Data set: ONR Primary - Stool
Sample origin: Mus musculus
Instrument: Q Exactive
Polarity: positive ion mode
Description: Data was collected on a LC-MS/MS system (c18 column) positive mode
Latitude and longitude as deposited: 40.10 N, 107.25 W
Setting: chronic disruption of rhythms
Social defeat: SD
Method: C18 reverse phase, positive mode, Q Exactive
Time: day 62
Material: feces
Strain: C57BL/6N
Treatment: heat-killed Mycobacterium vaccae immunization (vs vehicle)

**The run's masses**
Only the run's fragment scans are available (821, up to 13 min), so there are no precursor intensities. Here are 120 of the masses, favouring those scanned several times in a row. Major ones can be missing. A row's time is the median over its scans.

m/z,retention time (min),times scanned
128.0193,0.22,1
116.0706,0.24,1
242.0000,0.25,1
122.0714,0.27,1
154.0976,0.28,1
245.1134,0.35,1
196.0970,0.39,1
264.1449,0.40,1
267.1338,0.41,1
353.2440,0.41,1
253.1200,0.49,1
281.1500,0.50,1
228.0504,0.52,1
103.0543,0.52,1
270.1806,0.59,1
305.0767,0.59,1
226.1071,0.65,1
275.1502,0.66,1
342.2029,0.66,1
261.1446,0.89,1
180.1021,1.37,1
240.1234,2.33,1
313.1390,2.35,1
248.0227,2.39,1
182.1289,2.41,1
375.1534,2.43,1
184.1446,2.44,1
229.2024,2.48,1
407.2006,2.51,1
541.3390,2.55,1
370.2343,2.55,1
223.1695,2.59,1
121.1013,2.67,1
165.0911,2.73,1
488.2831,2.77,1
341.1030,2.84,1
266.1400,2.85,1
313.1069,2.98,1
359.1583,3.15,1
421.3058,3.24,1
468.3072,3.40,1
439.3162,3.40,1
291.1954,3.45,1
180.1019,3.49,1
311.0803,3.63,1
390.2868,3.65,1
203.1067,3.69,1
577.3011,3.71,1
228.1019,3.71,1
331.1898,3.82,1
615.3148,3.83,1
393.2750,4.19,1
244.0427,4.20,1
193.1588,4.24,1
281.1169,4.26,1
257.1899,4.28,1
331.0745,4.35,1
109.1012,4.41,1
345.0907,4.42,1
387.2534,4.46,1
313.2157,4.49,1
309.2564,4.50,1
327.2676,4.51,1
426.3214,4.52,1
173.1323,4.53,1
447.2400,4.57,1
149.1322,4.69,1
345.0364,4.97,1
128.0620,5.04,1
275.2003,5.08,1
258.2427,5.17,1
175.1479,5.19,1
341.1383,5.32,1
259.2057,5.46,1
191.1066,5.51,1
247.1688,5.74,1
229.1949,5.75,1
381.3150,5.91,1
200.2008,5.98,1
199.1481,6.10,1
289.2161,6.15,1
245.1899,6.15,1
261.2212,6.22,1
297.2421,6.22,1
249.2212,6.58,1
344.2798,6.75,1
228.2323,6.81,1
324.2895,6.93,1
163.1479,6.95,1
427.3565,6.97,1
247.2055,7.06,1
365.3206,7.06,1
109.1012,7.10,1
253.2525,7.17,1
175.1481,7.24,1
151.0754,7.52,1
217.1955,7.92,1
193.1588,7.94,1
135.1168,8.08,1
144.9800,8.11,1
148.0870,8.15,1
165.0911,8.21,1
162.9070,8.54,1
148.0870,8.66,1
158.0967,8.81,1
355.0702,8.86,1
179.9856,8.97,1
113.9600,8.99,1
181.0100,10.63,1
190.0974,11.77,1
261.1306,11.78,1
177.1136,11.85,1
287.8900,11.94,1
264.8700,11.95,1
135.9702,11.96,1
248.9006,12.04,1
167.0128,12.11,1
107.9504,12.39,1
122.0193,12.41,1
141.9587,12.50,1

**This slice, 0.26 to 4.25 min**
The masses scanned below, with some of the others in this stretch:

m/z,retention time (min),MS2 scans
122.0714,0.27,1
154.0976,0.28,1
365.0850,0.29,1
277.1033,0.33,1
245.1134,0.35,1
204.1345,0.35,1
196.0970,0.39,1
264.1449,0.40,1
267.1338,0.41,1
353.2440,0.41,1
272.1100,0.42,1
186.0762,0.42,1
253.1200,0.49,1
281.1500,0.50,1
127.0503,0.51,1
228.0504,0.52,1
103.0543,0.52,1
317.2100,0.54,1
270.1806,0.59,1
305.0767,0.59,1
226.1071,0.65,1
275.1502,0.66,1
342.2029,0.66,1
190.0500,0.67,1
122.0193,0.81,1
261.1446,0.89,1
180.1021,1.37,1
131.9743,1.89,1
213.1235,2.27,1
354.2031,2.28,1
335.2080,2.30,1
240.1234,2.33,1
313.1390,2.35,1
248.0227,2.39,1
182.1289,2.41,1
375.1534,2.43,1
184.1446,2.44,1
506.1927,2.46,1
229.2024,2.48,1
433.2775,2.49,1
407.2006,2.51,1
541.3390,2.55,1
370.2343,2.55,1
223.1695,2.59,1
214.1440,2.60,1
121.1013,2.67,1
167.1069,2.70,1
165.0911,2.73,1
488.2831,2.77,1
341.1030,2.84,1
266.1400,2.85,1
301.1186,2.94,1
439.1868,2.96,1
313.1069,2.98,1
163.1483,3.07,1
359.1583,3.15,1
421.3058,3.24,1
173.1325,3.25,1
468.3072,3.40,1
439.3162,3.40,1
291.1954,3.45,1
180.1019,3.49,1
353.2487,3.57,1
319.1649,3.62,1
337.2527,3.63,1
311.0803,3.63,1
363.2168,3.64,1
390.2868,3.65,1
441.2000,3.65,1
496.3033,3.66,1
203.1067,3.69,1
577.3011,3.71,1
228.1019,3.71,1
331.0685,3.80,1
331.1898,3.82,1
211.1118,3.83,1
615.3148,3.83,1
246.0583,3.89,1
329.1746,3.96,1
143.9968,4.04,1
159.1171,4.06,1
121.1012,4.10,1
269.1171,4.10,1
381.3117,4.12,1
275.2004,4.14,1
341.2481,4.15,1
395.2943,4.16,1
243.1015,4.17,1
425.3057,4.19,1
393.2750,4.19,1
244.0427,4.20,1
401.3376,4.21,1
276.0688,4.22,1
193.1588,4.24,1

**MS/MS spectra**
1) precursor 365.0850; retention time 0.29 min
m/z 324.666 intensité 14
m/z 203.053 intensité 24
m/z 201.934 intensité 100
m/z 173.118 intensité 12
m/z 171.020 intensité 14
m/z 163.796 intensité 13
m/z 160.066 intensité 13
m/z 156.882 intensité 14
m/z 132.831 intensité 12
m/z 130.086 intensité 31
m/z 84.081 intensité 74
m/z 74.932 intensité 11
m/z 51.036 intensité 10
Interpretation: Small ions: 130.086 C6H12NO2+, 84.081 C5H10N+.

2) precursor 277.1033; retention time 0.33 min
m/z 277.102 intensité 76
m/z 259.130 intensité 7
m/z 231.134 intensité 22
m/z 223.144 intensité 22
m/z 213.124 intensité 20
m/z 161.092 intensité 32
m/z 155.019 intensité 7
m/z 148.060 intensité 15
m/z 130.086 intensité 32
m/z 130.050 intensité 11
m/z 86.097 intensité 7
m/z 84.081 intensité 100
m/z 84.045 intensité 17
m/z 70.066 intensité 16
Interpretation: C10H17N2O7+; most likely C10H16N2O7 as [M+H]+. No structure assigned. Estimated probability 0.94.
Annotated peaks:
  70.066: C4H8N+
  84.045: C4H6NO+
  84.081: C5H10N+
  86.097: C5H12N+
  130.050: C5H8NO3+
  130.086: C6H12NO2+
  148.060: C5H10NO4+
  161.092: C6H13N2O3+
  277.102: C10H17N2O7+ (precursor)
Ranked candidates for C10H16N2O7 [M+H]+:
  .gamma.-Glutamyl-L-glutamic Acid, NC(CCC(=O)NC(CCC(=O)O)C(=O)O)C(=O)O (11%)
  Glu-glu, NC(CCC(=O)O)C(=O)NC(CCC(=O)O)C(=O)O (6%)
  none of these (83%)

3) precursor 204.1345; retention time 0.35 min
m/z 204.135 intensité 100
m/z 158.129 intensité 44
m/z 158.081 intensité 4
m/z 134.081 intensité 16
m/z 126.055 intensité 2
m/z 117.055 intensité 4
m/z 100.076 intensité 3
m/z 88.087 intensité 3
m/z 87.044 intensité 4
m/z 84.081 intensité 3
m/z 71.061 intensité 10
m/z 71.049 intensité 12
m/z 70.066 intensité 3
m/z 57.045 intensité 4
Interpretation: C8H18N3O3+; most likely C8H17N3O3 as [M+H]+. No structure assigned. Estimated probability 0.93.
Annotated peaks:
  57.045: C2H5N2+
  70.066: C4H8N+
  71.049: C4H7O+
  71.061: C3H7N2+
  84.081: C5H10N+
  87.044: C4H7O2+
  88.087: C3H10N3+
  100.076: C5H10NO+
  117.055: C5H9O3+ (loss of C3H9N3)
  126.055: C6H8NO2+
  134.081: C5H12NO3+ (loss of C3H6N2)
  158.081: C7H12NO3+ (loss of CH6N2)
  158.129: C7H16N3O+ (loss of CH2O2)
  204.135: C8H18N3O3+ (precursor)
Ranked candidates for C8H17N3O3 [M+H]+:
  CN=C(NC)NCCCC(O)C(=O)O (in silico) (22%)
  none of these (78%)

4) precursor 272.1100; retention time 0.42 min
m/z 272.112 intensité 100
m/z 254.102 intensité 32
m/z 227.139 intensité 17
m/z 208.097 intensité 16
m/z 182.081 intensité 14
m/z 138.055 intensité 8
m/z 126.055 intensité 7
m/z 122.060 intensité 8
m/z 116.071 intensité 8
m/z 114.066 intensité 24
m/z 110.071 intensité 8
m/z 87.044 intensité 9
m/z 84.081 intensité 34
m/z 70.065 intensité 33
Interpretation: Ion formula C10H19NNaO6+; adduct and structure open. This ion alone may not settle the call. Estimated probability 0.93.
Annotated peaks:
  70.065: C4H8N+
  84.081: C5H10N+
  87.044: C4H7O2+
  122.060: C7H8NO+
  126.055: C6H8NO2+
  138.055: C7H8NO2+
  182.081: C9H12NO3+
  272.112: C10H19NNaO6+ (precursor)

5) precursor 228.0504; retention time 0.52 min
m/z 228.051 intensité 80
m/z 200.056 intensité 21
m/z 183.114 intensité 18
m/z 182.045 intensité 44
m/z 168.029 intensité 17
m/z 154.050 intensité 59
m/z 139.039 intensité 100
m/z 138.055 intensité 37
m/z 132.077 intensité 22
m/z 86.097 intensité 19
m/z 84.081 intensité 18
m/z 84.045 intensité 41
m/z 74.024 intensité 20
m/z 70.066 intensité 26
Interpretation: Ion formula C9H10NO6+; adduct and structure open. Estimated probability 0.99.
Annotated peaks:
  74.024: C2H4NO2+
  84.045: C4H6NO+
  138.055: C7H8NO2+ (loss of C2H2O4)
  139.039: C7H7O3+ (loss of C2H3NO3)
  154.050: C7H8NO3+ (loss of C2H2O3)
  168.029: C7H6NO4+ (loss of C2H4O2)
  182.045: C8H8NO4+ (loss of CH2O2)
  200.056: C8H10NO5+ (loss of CO)
  228.051: C9H10NO6+ (precursor)

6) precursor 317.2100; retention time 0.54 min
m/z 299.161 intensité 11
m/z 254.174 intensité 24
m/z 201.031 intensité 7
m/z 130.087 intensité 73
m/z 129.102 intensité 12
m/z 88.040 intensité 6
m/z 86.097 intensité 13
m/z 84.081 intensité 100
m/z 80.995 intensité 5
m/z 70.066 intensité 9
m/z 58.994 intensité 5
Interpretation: C15H29N2O5+; most likely C15H28N2O5 as [M+H]+. No structure assigned. Estimated probability 0.74.
Annotated peaks:
  70.066: C4H8N+
  84.081: C5H10N+
  86.097: C5H12N+
  88.040: C3H6NO2+
  129.102: C6H13N2O+
  130.087: C6H12NO2+
  254.174: C14H24NO3+ (loss of CH5NO2)
Ranked candidates for C15H28N2O5 [M+H]+:
  9-[[(5S)-5-amino-5-carboxypentyl]amino]-9-oxononanoic acid, NC(CCCCNC(=O)CCCCCCCC(=O)O)C(=O)O (7%)
  9-[[(1S)-5-amino-1-carboxypentyl]amino]-9-oxononanoic acid, NCCCCC(NC(=O)CCCCCCCC(=O)O)C(=O)O (in silico) (5%)
  none of these (88%)

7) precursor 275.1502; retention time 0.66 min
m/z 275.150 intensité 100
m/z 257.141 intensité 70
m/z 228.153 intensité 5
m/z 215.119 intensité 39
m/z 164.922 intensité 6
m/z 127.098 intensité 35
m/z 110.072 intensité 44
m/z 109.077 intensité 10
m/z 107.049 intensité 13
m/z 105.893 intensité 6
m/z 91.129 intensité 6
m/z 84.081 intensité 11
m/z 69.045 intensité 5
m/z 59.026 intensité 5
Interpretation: Ion formula C14H19N4O2+; adduct and structure open. Estimated probability 0.97.
Annotated peaks:
  69.045: C3H5N2+
  84.081: C5H10N+
  107.049: C7H7O+
  109.077: C6H9N2+
  110.072: C5H8N3+
  127.098: C5H11N4+
  215.119: C13H15N2O+ (loss of CH4N2O)
  257.141: C14H17N4O+ (loss of H2O)
  275.150: C14H19N4O2+ (precursor)

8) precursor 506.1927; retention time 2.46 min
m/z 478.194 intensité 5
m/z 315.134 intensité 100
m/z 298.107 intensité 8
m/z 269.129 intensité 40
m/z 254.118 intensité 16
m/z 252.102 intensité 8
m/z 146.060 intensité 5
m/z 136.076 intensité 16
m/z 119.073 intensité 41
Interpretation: C27H28N3O7+; most likely C27H27N3O7 as [M+H]+. No structure assigned. Estimated probability 0.95.
Annotated peaks:
  119.073: C8H9N+•
  136.076: C8H10NO+
  146.060: C9H8NO+
  252.102: C16H14NO2+
  254.118: C16H16NO2+
  269.129: C16H17N2O2+
  298.107: C17H16NO4+
  315.134: C17H19N2O4+

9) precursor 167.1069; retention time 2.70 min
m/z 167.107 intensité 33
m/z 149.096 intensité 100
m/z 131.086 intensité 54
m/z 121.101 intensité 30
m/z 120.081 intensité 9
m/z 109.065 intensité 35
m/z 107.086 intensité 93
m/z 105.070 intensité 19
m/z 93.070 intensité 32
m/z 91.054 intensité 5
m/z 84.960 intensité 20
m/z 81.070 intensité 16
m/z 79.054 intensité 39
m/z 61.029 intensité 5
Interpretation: Ion formula C10H15O2+; adduct and structure open. Estimated probability 1.00.
Annotated peaks:
  61.029: C2H5O2+
  79.054: C6H7+ (loss of C4H8O2)
  81.070: C6H9+ (loss of C4H6O2)
  91.054: C7H7+ (loss of C3H8O2)
  93.070: C7H9+ (loss of C3H6O2)
  105.070: C8H9+ (loss of C2H6O2)
  107.086: C8H11+ (loss of C2H4O2)
  109.065: C7H9O+ (loss of C3H6O)
  121.101: C9H13+ (loss of CH2O2)
  131.086: C10H11+ (loss of 2 H2O)
  149.096: C10H13O+ (loss of H2O)
  167.107: C10H15O2+ (precursor)

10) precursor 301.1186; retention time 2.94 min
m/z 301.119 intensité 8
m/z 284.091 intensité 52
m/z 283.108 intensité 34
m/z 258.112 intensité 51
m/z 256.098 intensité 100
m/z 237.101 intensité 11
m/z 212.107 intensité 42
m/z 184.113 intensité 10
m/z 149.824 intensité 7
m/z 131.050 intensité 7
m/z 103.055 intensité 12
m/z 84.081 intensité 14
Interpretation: C16H17N2O4+; most likely C16H16N2O4 as [M+H]+. No structure assigned. Estimated probability 0.72.
Annotated peaks:
  84.081: C5H10N+
  103.055: C8H7+
  131.050: C9H7O+
  184.113: C13H14N+
  212.107: C14H14NO+ (loss of C2H3NO3)
  237.101: C15H13N2O+ (loss of CH2O2 + H2O)
  256.098: C15H14NO3+ (loss of CH3NO)
  258.112: C15H16NO3+ (loss of HNCO)
  283.108: C16H15N2O3+ (loss of H2O)
  301.119: C16H17N2O4+ (precursor)

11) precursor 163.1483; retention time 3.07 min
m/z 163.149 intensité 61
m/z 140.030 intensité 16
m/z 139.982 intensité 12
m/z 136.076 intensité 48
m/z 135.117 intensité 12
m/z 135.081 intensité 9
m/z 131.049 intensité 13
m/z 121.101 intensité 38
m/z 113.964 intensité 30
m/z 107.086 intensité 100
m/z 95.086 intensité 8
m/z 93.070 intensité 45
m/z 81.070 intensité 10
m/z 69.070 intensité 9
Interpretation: Ion formula C12H19+; adduct and structure open. A better scan would help confirm this. Estimated probability 0.97.
Annotated peaks:
  69.070: C5H9+ (loss of C7H10)
  81.070: C6H9+ (loss of C6H10)
  93.070: C7H9+ (loss of C5H10)
  95.086: C7H11+ (loss of C5H8)
  107.086: C8H11+ (loss of C4H8)
  121.101: C9H13+ (loss of C3H6)
  135.117: C10H15+ (loss of C2H4)
  163.149: C12H19+ (precursor)

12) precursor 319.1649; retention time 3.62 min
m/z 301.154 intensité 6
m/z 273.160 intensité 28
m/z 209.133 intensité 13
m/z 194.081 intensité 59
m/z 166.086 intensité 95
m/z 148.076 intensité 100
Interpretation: C17H23N2O4+; most likely C17H22N2O4 as [M+H]+. No structure assigned. Estimated probability 0.95.
Annotated peaks:
  148.076: C9H10NO+
  166.086: C9H12NO2+
  194.081: C10H12NO3+
  209.133: C16H17+
  273.160: C16H21N2O2+ (loss of CH2O2)
  301.154: C17H21N2O3+ (loss of H2O)

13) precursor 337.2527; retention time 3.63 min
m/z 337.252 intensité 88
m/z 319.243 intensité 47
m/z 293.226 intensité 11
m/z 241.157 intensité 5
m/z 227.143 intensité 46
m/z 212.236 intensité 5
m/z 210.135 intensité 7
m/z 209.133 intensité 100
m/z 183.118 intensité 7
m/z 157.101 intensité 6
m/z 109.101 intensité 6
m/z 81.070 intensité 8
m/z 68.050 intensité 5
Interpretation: Ion formula probably C24H33O+. Estimated probability 0.84.
Annotated peaks:
  81.070: C6H9+
  109.101: C8H13+
  157.101: C12H13+
  183.118: C14H15+
  209.133: C16H17+
  227.143: C16H19O+
  293.226: C22H29+ (loss of C2H4O)
  319.243: C24H31+ (loss of H2O)
  337.252: C24H33O+ (precursor)

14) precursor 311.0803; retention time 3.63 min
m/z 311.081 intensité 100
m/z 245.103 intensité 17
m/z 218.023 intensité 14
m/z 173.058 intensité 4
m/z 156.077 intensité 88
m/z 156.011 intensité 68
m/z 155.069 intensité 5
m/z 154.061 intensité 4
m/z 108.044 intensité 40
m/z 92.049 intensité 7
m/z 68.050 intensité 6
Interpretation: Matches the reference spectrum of Sulfadimethoxine. Formula C12H14N4O4S, ion [M+H]+, structure COc1cc(NS(=O)(=O)c2ccc(N)cc2)nc(OC)n1.
Annotated peaks:
  92.049: C6H6N+ from *c1ccc(N)cc1
  108.044: C6H6NO+
  154.061: C6H8N3O2+ from *Nc1cc(OC)nc(OC)n1
  156.011: C6H6NO2S+ from *S(=O)(=O)c1ccc(N)cc1
  156.077: C6H10N3O2+ from *Nc1cc(OC)nc(OC)n1
  218.023: C6H8N3O4S+ from *S(=O)(=O)Nc1cc(OC)nc(OC)n1
  245.103: C12H13N4O2+ (loss of H2O2S)
  311.081: C12H15N4O4S+ (precursor)

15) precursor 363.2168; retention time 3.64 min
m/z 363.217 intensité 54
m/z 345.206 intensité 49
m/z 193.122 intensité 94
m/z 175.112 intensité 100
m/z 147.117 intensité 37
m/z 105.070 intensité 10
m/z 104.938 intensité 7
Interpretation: Ion formula C21H31O5+; adduct and structure open. Estimated probability 1.00.
Annotated peaks:
  105.070: C8H9+
  147.117: C11H15+
  175.112: C12H15O+
  193.122: C12H17O2+
  345.206: C21H29O4+ (loss of H2O)
  363.217: C21H31O5+ (precursor)
Ranked candidates for C21H30O5 [M+H]+:
  Poststerone, CC(=O)C1CCC2(O)C3=CC(=O)C4CC(O)C(O)CC4(C)C3CCC12C (12%)
  Chaetopenoid D, CCC(C=CC=CC(=O)OC1C=CC2=CC(O)C(O)CC2(C)C1C)CO (11%)
  none of these (77%)

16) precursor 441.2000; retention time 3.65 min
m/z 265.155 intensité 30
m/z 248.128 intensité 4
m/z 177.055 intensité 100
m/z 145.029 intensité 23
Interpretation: [M+H]+, C24H28N2O6, COc1cc(C=CC(=O)NCCCCNC(=O)C=Cc2ccc(O)c(OC)c2)ccc1O, Diferuloyl putrescine [level 2].
Annotated peaks:
  145.029: C9H5O2+
  177.055: C10H9O3+ feruloyl acylium
  248.128: C14H18NO3+ from *CCCCNC(=O)C=Cc1ccc(O)c(OC)c1
  265.155: C14H21N2O3+ from *NCCCCNC(=O)C=Cc1ccc(O)c(OC)c1

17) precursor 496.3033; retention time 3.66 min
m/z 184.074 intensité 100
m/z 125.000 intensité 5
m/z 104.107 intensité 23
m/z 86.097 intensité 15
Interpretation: [M+H]+ of PC 15:0, C23H46NO8P. Estimated probability 0.95.
Annotated peaks:
  86.097: C5H12N+
  104.107: C5H14NO+
  125.000: C2H6O4P+
  184.074: C5H15NO4P+

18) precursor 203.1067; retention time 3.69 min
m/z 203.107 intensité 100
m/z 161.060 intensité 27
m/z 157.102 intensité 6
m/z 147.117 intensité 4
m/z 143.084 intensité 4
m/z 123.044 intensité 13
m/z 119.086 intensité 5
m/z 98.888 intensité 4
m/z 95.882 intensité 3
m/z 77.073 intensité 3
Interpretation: Ion formula C13H15O2+; adduct and structure open. Estimated probability 0.99.
Annotated peaks:
  119.086: C9H11+ (loss of C4H4O2)
  123.044: C7H7O2+ (loss of C6H8)
  147.117: C11H15+ (loss of C2O2)
  161.060: C10H9O2+ (loss of C3H6)
  203.107: C13H15O2+ (precursor)

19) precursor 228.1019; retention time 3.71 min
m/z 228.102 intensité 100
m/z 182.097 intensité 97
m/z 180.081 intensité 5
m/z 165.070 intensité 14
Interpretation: Ion formula C14H14NO2+; adduct and structure open. Estimated probability 1.00.
Annotated peaks:
  165.070: C13H9+ (loss of CH5NO2)
  180.081: C13H10N+ (loss of CH4O2)
  182.097: C13H12N+ (loss of CH2O2)
  228.102: C14H14NO2+ (precursor)

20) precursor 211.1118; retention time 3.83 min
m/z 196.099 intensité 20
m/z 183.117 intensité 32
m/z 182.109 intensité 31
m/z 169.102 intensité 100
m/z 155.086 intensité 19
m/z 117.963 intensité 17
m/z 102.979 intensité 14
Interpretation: Ion formula C15H15O+; adduct and structure open. Estimated probability 1.00.
Annotated peaks:
  155.086: C12H11+ (loss of C3H4O)
  169.102: C13H13+ (loss of C2H2O)
  182.109: C14H14+•
  183.117: C14H15+ (loss of CO)

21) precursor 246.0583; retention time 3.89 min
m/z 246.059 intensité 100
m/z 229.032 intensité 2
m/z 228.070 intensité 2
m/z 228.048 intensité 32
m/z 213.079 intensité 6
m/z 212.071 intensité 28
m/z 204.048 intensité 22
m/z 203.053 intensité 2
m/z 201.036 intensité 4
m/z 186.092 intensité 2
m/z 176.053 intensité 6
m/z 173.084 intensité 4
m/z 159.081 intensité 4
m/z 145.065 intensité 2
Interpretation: C13H12NO2S+; most likely C13H11NO2S as [M+H]+. No structure assigned. Estimated probability 1.00.
Annotated peaks:
  145.065: C10H9O+
  159.081: C11H11O+ (loss of C2HNOS)
  173.084: C11H11NO+•
  176.053: C10H10NS+ (loss of C3H2O2)
  186.092: C12H12NO+ (loss of COS)
  201.036: C12H9OS+ (loss of CH3NO)
  203.053: C12H11OS+ (loss of HNCO)
  204.048: C11H10NOS+ (loss of C2H2O)
  212.071: C13H10NO2+ (loss of H2S)
  213.079: C13H11NO2+•
  228.048: C13H10NOS+ (loss of H2O)
  229.032: C13H9O2S+ (loss of NH3)
  246.059: C13H12NO2S+ (precursor)

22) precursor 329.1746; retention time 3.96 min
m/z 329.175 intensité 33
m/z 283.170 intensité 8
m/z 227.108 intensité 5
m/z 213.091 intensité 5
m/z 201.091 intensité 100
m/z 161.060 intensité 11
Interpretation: Ion formula C20H25O4+; adduct and structure open. Estimated probability 1.00. Class: Prenol lipids.
Annotated peaks:
  161.060: C10H9O2+
  201.091: C13H13O2+
  213.091: C14H13O2+
  227.108: C15H15O2+
  283.170: C19H23O2+ (loss of CH2O2)
  329.175: C20H25O4+ (precursor)

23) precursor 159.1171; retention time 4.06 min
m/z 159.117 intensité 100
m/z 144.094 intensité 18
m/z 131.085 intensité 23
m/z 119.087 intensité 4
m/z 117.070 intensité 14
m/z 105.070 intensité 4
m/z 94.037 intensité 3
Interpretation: Ion formula C12H15+; adduct and structure open. Estimated probability 1.00.
Annotated peaks:
  105.070: C8H9+ (loss of C4H6)
  117.070: C9H9+ (loss of C3H6)
  119.087: C9H11+ (loss of C3H4)
  131.085: C10H11+ (loss of C2H4)
  144.094: C11H12+•
  159.117: C12H15+ (precursor)

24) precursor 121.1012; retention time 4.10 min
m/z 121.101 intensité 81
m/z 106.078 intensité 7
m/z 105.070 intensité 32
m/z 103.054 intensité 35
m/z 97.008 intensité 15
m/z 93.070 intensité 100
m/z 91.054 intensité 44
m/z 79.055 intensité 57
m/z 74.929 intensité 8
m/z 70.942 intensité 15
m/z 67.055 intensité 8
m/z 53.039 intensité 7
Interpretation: Ion formula C9H13+; adduct and structure open. Estimated probability 1.00.
Annotated peaks:
  53.039: C4H5+ (loss of C5H8)
  67.055: C5H7+ (loss of C4H6)
  79.055: C6H7+ (loss of C3H6)
  91.054: C7H7+ (loss of C2H6)
  93.070: C7H9+ (loss of C2H4)
  105.070: C8H9+ (loss of CH4)
  121.101: C9H13+ (precursor)

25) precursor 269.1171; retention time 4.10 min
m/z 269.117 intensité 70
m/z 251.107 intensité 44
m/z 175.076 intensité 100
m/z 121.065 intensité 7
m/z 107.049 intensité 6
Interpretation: Ion formula C17H17O3+; adduct and structure open. Estimated probability 1.00.
Annotated peaks:
  107.049: C7H7O+
  121.065: C8H9O+
  175.076: C11H11O2+ (loss of C6H6O)
  251.107: C17H15O2+ (loss of H2O)
  269.117: C17H17O3+ (precursor)

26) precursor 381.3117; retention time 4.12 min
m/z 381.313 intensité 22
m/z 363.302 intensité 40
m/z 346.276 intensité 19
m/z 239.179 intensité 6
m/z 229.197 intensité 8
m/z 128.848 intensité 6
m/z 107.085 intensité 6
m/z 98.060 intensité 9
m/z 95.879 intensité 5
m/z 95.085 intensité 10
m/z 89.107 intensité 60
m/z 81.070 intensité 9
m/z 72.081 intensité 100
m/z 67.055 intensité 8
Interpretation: C22H41N2O3+; most likely C22H40N2O3 as [M+H]+. No structure assigned. Estimated probability 0.80.
Annotated peaks:
  67.055: C5H7+
  72.081: C4H10N+
  81.070: C6H9+
  89.107: C4H13N2+
  95.085: C7H11+
  98.060: C5H8NO+
  107.085: C8H11+
  346.276: C22H36NO2+ (loss of H2O + NH3)
  363.302: C22H39N2O2+ (loss of H2O)
  381.313: C22H41N2O3+ (precursor)
Ranked candidates for C22H40N2O3 [M+H]+:
  CCCCCC(O)C=CC1CCC(=O)C1CCCCC(=O)NCCCCN (in silico) (11%)
  none of these (89%)

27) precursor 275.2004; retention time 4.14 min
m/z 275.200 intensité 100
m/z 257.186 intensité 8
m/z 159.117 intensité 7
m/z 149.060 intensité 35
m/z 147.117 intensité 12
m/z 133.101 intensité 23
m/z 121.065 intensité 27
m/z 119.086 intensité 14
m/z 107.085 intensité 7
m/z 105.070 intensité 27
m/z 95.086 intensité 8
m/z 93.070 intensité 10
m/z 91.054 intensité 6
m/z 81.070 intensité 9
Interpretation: Ion formula C18H27O2+; adduct and structure open. Estimated probability 0.99.
Annotated peaks:
  81.070: C6H9+
  91.054: C7H7+
  93.070: C7H9+
  95.086: C7H11+
  105.070: C8H9+
  107.085: C8H11+
  119.086: C9H11+
  121.065: C8H9O+
  133.101: C10H13+
  147.117: C11H15+
  149.060: C9H9O2+
  159.117: C12H15+
  275.200: C18H27O2+ (precursor)

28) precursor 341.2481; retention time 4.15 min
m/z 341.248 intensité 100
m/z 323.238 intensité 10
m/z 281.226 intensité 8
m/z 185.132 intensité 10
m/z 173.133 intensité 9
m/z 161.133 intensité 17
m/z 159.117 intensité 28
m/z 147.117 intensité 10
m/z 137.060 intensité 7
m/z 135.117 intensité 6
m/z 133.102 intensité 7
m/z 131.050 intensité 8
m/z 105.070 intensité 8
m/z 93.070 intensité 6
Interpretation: Ion formula C23H33O2+; adduct and structure open. Estimated probability 1.00.
Annotated peaks:
  93.070: C7H9+
  105.070: C8H9+
  131.050: C9H7O+
  133.102: C10H13+
  135.117: C10H15+
  137.060: C8H9O2+
  147.117: C11H15+
  159.117: C12H15+
  161.133: C12H17+
  173.133: C13H17+
  185.132: C14H17+
  281.226: C21H29+ (loss of C2H4O2)
  323.238: C23H31O+ (loss of H2O)
  341.248: C23H33O2+ (precursor)

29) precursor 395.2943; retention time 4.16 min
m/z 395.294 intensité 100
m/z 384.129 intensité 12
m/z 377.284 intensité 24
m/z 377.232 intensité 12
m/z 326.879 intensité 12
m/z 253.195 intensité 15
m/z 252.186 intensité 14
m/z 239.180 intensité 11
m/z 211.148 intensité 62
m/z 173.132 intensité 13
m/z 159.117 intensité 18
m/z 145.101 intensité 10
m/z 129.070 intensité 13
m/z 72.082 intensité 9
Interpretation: Ion formula probably C27H39O2+. Estimated probability 0.87.
Annotated peaks:
  129.070: C10H9+
  145.101: C11H13+
  159.117: C12H15+
  173.132: C13H17+
  211.148: C16H19+
  239.180: C18H23+
  252.186: C19H24+•
  253.195: C19H25+
  377.284: C27H37O+ (loss of H2O)
  395.294: C27H39O2+ (precursor)

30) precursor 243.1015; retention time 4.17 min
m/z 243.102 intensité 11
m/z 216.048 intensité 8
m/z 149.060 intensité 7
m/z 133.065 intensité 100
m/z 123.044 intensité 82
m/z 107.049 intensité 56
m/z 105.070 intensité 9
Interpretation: C15H14O3, seen as [M+H]+. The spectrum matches Equol, Oc1ccc(C2COc3cc(O)ccc3C2)cc1 (MSI level 2).
Annotated peaks:
  105.070: C8H9+
  107.049: C7H7O+ hydroxybenzyl
  123.044: C7H7O2+
  133.065: C9H9O+
  149.060: C9H9O2+ from *C1COc2cc(O)ccc2C1
  243.102: C15H15O3+ (precursor)

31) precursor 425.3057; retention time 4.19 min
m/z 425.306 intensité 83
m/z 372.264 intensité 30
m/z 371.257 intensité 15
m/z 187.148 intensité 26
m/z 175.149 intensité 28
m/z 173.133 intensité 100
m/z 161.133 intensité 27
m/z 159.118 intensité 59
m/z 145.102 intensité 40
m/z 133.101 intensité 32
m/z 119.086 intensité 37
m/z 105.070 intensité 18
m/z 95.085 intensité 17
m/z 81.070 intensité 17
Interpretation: Ion formula probably C28H41O3+. Estimated probability 0.76.
Annotated peaks:
  81.070: C6H9+
  95.085: C7H11+
  105.070: C8H9+
  119.086: C9H11+
  133.101: C10H13+
  145.102: C11H13+
  159.118: C12H15+
  161.133: C12H17+
  173.133: C13H17+
  175.149: C13H19+
  187.148: C14H19+
  425.306: C28H41O3+ (precursor)

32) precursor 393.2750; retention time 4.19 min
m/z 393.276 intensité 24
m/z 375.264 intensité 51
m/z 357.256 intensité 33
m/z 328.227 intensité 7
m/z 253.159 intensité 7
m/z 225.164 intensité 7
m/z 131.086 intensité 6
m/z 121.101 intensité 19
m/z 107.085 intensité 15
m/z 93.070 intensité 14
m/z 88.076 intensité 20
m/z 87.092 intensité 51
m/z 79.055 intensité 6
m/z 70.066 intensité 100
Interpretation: C22H37N2O4+; most likely C22H36N2O4 as [M+H]+. No structure assigned. Estimated probability 0.84.
Annotated peaks:
  70.066: C4H8N+
  79.055: C6H7+
  87.092: C4H11N2+
  88.076: C4H10NO+
  93.070: C7H9+
  107.085: C8H11+
  121.101: C9H13+
  131.086: C10H11+
  328.227: C21H30NO2+
  357.256: C22H33N2O2+ (loss of 2 H2O)
  375.264: C22H35N2O3+ (loss of H2O)
  393.276: C22H37N2O4+ (precursor)

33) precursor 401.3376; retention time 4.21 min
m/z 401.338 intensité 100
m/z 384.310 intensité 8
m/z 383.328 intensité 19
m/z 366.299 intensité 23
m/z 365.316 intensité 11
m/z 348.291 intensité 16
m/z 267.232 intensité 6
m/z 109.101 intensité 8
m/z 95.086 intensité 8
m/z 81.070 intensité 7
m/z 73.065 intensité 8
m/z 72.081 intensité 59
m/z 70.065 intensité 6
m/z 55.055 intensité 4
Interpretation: C22H45N2O4+; most likely C22H44N2O4 as [M+H]+. No structure assigned. Estimated probability 0.96.
Annotated peaks:
  55.055: C4H7+
  70.065: C4H8N+
  72.081: C4H10N+
  73.065: C4H9O+
  81.070: C6H9+
  95.086: C7H11+
  109.101: C8H13+
  267.232: C17H31O2+
  348.291: C22H38NO2+ (loss of 2 H2O + NH3)
  365.316: C22H41N2O2+ (loss of 2 H2O)
  366.299: C22H40NO3+ (loss of H2O + NH3)
  383.328: C22H43N2O3+ (loss of H2O)
  384.310: C22H42NO4+ (loss of NH3)
  401.338: C22H45N2O4+ (precursor)

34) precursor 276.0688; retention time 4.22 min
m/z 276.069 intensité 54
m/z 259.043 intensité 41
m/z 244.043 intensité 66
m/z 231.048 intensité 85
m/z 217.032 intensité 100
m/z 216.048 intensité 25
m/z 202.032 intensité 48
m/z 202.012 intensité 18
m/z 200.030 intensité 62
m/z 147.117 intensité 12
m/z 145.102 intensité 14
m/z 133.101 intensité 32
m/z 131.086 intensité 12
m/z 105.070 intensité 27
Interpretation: Ion formula C14H14NO3S+; adduct and structure open. Estimated probability 0.90.
Annotated peaks:
  105.070: C8H9+
  131.086: C10H11+
  145.102: C11H13+
  200.030: C12H8OS+•
  202.032: C11H8NOS+ (loss of C3H6O2)
  216.048: C12H10NOS+ (loss of C2H4O2)
  217.032: C12H9O2S+ (loss of C2H5NO)
  231.048: C13H11O2S+ (loss of CH3NO)
  244.043: C13H10NO2S+ (loss of CH4O)
  259.043: C14H11O3S+ (loss of NH3)
  276.069: C14H14NO3S+ (precursor)

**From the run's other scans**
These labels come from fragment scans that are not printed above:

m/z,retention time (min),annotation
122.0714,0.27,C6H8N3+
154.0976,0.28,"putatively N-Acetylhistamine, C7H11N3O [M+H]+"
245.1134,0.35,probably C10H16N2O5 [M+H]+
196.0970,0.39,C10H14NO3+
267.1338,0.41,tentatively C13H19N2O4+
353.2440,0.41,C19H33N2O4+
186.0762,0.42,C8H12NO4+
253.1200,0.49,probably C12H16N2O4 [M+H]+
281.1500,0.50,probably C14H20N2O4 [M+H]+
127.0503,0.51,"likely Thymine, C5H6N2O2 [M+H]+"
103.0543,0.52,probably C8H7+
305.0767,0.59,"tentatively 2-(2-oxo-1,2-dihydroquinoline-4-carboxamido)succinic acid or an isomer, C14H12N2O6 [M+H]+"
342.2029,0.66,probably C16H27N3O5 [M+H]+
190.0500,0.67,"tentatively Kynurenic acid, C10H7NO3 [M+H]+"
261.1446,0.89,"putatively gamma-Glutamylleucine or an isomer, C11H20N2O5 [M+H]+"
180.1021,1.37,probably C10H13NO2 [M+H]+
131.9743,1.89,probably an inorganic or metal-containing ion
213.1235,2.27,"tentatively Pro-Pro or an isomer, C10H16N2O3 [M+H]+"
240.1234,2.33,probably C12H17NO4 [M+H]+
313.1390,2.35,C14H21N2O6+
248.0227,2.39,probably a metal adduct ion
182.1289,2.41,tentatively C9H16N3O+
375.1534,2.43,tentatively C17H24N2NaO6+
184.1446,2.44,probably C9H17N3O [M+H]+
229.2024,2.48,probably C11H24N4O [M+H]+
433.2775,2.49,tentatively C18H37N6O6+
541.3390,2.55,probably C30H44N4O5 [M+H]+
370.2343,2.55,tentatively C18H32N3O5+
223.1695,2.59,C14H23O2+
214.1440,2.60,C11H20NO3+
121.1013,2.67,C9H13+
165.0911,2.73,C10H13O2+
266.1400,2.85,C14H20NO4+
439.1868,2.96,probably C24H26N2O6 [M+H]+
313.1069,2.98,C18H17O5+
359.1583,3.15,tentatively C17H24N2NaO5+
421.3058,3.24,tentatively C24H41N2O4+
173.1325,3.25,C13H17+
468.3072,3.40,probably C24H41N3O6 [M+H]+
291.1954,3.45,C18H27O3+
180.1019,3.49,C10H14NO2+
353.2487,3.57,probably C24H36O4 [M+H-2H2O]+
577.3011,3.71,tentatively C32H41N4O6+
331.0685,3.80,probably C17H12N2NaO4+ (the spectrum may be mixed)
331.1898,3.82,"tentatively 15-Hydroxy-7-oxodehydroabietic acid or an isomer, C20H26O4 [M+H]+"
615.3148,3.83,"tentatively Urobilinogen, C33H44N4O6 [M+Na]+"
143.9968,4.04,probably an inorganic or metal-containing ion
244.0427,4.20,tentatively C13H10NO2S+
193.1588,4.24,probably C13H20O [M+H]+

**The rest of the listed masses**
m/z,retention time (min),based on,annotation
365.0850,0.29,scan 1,not assigned
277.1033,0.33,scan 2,probably C10H16N2O7 [M+H]+
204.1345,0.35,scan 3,probably C8H17N3O3 [M+H]+
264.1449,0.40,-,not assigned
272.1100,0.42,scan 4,probably C10H19NNaO6+
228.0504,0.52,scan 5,C9H10NO6+
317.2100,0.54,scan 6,probably C15H28N2O5 [M+H]+
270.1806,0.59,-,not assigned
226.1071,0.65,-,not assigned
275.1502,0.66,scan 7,C14H19N4O2+
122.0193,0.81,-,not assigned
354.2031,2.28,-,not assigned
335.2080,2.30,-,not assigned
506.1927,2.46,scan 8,probably C27H27N3O7 [M+H]+
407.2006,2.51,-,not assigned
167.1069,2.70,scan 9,C10H15O2+
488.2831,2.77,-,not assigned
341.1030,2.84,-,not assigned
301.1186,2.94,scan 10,probably C16H16N2O4 [M+H]+
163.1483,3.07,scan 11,probably C12H19+
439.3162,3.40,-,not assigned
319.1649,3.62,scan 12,probably C17H22N2O4 [M+H]+
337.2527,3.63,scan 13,tentatively C24H33O+
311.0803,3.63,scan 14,"putatively Sulfadimethoxine, C12H14N4O4S [M+H]+, often an added standard"
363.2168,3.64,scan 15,C21H31O5+
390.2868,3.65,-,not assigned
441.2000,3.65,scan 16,"putatively Diferuloyl putrescine, C24H28N2O6 [M+H]+"
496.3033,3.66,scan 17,"PC 15:0, C23H46NO8P [M+H]+"
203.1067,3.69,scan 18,C13H15O2+
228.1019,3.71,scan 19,C14H14NO2+
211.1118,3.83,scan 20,C15H15O+
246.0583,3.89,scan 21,probably C13H11NO2S [M+H]+
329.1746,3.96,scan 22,C20H25O4+
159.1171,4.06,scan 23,C12H15+
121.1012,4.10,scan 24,C9H13+
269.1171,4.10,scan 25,C17H17O3+
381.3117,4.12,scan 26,probably C22H40N2O3 [M+H]+
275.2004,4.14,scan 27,C18H27O2+
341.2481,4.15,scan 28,C23H33O2+
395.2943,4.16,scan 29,tentatively C27H39O2+
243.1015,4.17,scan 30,"putatively Equol, C15H14O3 [M+H]+"
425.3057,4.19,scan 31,tentatively C28H41O3+
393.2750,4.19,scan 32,probably C22H36N2O4 [M+H]+
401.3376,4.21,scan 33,probably C22H44N2O4 [M+H]+
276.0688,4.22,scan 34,C14H14NO3S+